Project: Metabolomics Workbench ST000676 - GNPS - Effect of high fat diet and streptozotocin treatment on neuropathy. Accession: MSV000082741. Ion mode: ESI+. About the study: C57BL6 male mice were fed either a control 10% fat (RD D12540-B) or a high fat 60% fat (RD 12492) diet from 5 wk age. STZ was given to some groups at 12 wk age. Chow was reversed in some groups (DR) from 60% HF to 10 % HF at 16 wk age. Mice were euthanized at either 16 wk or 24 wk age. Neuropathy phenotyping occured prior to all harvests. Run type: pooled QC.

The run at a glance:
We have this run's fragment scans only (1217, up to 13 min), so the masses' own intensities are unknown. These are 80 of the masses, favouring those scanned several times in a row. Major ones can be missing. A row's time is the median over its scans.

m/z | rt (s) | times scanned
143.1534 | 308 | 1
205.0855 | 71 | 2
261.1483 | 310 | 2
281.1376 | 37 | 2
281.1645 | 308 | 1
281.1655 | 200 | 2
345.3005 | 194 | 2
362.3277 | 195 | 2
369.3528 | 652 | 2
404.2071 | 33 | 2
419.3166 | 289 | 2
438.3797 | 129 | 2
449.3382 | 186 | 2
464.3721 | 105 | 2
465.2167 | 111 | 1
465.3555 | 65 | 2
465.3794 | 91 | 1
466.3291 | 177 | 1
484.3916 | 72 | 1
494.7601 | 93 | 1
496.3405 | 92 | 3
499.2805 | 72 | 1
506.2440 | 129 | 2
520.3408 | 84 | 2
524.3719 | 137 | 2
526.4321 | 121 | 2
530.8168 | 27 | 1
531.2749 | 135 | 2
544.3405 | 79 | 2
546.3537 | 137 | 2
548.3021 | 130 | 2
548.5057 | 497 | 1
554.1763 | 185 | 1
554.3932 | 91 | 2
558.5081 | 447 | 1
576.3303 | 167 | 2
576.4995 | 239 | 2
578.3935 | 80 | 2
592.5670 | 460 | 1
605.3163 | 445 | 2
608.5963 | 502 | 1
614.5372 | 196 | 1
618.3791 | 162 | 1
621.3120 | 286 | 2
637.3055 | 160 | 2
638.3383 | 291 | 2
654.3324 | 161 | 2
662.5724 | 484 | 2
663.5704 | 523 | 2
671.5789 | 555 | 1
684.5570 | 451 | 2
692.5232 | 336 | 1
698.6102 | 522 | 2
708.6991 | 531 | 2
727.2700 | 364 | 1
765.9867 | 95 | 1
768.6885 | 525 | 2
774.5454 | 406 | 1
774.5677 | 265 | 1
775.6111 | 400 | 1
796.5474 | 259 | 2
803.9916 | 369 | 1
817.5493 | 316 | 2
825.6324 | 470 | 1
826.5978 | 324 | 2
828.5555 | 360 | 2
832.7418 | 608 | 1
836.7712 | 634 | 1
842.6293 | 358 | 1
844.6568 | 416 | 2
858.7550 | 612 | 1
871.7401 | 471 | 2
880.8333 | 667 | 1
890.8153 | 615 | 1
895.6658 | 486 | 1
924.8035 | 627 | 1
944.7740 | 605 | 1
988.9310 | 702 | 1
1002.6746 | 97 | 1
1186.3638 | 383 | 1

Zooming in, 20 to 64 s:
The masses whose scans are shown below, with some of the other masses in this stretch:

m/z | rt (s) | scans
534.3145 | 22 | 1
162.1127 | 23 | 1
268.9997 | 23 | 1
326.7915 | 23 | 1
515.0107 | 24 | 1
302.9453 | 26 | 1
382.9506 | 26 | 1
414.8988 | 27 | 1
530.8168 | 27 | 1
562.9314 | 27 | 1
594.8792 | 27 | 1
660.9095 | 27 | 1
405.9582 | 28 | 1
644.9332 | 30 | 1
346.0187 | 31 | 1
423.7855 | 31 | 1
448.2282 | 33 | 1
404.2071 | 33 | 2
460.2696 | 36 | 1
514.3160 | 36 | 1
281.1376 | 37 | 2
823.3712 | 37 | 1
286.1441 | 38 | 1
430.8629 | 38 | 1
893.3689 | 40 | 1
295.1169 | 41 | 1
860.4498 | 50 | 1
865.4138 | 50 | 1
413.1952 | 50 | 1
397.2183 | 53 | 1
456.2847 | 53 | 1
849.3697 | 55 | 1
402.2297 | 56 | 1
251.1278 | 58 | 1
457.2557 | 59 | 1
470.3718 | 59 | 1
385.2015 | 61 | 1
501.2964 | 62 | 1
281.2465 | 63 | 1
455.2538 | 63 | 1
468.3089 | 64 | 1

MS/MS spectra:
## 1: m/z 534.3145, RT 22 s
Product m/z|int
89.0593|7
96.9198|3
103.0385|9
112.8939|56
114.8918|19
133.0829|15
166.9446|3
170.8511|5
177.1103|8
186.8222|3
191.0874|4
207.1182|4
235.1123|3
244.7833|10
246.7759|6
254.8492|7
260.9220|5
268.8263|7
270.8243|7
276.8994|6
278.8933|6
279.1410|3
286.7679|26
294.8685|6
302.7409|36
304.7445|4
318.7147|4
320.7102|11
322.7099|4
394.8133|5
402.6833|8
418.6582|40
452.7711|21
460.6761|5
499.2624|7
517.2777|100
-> Low-mass fragments fit 103.0385 C4H7O3+, 89.0593 C4H9O2+.

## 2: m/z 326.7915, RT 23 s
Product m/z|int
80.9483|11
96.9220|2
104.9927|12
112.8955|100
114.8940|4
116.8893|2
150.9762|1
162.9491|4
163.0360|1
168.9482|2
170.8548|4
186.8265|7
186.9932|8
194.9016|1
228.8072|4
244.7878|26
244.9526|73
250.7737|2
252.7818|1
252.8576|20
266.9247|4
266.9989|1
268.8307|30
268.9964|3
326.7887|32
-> Reads as inorganic or metal-containing ion.

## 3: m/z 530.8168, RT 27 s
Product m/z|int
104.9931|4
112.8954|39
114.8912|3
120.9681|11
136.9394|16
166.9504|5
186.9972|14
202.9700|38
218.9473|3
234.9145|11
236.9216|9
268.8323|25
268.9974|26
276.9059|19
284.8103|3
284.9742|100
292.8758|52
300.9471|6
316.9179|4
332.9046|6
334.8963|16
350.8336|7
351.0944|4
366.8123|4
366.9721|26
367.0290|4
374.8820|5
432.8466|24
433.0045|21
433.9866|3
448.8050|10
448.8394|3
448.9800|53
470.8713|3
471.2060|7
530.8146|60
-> Reads as inorganic or metal-containing ion.

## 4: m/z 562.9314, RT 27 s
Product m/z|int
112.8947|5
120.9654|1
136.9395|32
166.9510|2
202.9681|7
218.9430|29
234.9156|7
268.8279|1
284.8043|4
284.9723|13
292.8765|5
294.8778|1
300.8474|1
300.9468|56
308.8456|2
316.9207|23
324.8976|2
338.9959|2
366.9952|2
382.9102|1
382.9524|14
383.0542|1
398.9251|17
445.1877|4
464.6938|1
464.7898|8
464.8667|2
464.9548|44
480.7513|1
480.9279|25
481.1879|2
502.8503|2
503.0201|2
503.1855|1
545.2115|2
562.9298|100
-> Reads as inorganic or metal-containing ion.

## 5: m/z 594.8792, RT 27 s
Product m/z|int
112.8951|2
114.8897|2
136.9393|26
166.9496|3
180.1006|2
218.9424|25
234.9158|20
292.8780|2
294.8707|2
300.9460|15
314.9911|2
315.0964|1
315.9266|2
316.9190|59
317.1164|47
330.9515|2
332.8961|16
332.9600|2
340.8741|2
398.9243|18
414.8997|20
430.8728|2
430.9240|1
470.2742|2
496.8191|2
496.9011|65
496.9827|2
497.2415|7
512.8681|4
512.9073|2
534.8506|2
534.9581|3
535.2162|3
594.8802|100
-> Reads as inorganic or metal-containing ion.

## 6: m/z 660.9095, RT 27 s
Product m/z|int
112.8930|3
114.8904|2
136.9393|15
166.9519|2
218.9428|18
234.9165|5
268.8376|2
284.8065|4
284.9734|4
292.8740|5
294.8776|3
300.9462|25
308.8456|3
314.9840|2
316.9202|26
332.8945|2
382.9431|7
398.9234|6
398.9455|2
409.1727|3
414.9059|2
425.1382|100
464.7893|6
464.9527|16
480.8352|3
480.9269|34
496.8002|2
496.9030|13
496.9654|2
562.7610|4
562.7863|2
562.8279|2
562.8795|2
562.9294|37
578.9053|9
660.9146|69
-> Reads as inorganic or metal-containing ion.

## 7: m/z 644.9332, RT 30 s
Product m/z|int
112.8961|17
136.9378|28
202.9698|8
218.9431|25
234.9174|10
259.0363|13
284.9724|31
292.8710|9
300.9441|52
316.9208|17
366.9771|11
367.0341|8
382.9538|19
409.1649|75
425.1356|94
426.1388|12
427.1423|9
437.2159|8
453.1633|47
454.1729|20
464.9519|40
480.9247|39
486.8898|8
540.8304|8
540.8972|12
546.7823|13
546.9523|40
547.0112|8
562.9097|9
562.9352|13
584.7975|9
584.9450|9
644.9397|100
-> Reads as inorganic or metal-containing ion.

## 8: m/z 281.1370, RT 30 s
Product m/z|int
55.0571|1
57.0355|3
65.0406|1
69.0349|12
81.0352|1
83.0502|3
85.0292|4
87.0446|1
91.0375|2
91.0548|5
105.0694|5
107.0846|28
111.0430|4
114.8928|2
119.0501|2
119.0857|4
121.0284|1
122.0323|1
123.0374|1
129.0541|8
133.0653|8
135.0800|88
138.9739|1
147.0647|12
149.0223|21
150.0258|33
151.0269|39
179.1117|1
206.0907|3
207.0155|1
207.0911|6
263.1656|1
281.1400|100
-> C15H21O5+; most likely C15H20O5 as [M+H]+. No structure assigned.
Assigned peaks: 281.1400 precursor | 147.0647 C6H11O4+ | 135.0800 C9H11O+ | 133.0653 C9H9O+ | 129.0541 C6H9O3+ | 119.0857 C9H11+ | 107.0846 C8H11+ | 105.0694 C8H9+ | 91.0548 C7H7+ | 85.0292 C4H5O2+

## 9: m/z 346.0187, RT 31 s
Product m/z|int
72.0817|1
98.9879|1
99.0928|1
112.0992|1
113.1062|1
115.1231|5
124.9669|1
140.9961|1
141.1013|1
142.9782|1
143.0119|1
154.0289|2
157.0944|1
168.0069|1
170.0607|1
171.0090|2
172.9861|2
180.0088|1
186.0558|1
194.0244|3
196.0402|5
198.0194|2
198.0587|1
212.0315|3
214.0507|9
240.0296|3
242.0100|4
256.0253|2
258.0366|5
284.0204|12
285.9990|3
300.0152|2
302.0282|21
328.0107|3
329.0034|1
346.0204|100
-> Reads as metal adduct ion.

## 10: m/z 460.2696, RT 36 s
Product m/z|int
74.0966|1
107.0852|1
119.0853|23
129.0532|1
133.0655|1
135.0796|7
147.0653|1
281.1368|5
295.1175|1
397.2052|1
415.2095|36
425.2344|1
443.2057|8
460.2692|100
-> Tentative composition C26H38NO6+.
Assigned peaks: 460.2692 precursor | 415.2095 C24H31O6+ (C2H7N lost) | 281.1368 C15H21O5+ | 135.0796 C9H11O+ | 119.0853 C9H11+

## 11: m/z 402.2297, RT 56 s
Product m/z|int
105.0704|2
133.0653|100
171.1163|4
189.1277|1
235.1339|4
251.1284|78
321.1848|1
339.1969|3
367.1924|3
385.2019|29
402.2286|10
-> Tentative composition C23H32NO5+.
Assigned peaks: 402.2286 precursor | 385.2019 C23H29O5+ (NH3 lost) | 251.1284 C14H19O4+ | 235.1339 C14H19O3+ | 133.0653 C9H9O+

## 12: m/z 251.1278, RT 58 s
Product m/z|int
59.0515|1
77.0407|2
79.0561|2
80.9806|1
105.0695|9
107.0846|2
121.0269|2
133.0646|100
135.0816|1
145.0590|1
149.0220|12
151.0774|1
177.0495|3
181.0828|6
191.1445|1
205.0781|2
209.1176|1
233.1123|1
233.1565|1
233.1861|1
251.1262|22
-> C14H19O4+; most likely C14H18O4 as [M+H]+. No structure assigned. This scan alone may not settle the call.
Candidates for C14H18O4 [M+H]+, with the chance of each: 2-methylpropanoyloxymethyl 4-ethylbenzoate, CCc1ccc(C(=O)OCOC(=O)C(C)C)cc1 13% | something else 87%
Assigned peaks: 251.1262 precursor | 133.0646 C9H9O+ | 105.0695 C8H9+

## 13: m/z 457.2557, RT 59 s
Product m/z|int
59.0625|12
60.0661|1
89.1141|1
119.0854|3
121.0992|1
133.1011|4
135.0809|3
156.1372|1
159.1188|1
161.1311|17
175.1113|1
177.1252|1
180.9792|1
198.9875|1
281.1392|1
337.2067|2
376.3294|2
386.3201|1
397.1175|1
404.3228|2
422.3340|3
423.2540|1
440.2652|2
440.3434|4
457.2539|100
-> Low-mass fragments fit 135.0809 C9H11O+, 133.1011 C10H13+, 119.0854 C9H11+.

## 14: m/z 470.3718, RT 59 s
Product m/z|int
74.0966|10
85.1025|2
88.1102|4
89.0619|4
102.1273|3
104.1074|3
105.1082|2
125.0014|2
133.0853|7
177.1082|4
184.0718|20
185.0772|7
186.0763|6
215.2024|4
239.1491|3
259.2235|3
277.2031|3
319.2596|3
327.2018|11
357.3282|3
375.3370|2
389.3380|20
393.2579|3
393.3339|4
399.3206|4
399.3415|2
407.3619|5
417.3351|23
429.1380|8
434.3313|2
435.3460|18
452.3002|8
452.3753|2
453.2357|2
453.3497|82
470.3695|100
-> Tentative composition C23H52NO8+. This scan alone may not settle the call.

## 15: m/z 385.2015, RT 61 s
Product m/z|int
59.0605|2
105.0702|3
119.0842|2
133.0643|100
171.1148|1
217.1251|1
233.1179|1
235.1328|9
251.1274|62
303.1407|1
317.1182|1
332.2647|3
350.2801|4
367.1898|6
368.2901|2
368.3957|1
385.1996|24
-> C23H29O5+; most likely C23H28O5 as [M+H]+. No structure assigned.
Assigned peaks: 385.1996 precursor | 367.1898 C23H27O4+ (H2O lost) | 251.1274 C14H19O4+ | 235.1328 C14H19O3+ | 133.0643 C9H9O+

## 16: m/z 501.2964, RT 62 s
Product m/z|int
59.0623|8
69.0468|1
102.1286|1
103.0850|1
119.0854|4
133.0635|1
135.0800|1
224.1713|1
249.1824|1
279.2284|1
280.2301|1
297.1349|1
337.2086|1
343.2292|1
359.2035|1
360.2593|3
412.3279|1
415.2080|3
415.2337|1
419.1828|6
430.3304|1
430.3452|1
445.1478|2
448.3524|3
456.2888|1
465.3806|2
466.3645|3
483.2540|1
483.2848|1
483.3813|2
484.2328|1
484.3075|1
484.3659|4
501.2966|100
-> Neutral losses: H2O to 483.2848. Low-mass fragments fit 119.0854 C9H11+, 102.1286 C6H16N+.

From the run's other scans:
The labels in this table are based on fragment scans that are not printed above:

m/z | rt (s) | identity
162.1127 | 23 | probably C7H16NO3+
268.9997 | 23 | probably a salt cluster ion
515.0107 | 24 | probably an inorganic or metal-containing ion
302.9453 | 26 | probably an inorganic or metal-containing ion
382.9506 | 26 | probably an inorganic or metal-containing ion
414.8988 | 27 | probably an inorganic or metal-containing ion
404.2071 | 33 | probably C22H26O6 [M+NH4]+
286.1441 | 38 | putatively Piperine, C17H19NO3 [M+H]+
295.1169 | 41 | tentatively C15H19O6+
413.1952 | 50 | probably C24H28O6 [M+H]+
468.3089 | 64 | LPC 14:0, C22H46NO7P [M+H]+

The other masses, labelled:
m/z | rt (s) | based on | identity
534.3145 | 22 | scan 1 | unknown
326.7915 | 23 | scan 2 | probably an inorganic or metal-containing ion
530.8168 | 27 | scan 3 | probably an inorganic or metal-containing ion
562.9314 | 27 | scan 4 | probably an inorganic or metal-containing ion
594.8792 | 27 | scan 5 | probably an inorganic or metal-containing ion
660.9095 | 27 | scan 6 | probably an inorganic or metal-containing ion
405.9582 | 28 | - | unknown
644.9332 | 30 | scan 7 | probably an inorganic or metal-containing ion
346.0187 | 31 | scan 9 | probably a metal adduct ion
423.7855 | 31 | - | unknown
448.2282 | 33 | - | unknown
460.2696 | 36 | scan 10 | tentatively C26H38NO6+
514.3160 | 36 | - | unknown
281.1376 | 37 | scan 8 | probably C15H20O5 [M+H]+
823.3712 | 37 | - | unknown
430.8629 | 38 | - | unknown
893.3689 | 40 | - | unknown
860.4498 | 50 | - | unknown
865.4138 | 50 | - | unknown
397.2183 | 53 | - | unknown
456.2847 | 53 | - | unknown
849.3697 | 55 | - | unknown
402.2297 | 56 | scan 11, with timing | probably [M+NH4]+ of the molecule that gives 385.2015 (C23H28O5)
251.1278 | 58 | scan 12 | probably C14H18O4 [M+H]+
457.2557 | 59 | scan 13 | unknown
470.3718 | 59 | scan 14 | tentatively C23H52NO8+
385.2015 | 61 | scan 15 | probably C23H28O5 [M+H]+
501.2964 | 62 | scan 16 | unknown
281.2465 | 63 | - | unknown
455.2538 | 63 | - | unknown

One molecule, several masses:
- At 61 s, 2 masses probably come from one molecule, C23H28O5: 385.2015 [M+H]+ and 402.2297 [M+NH4]+.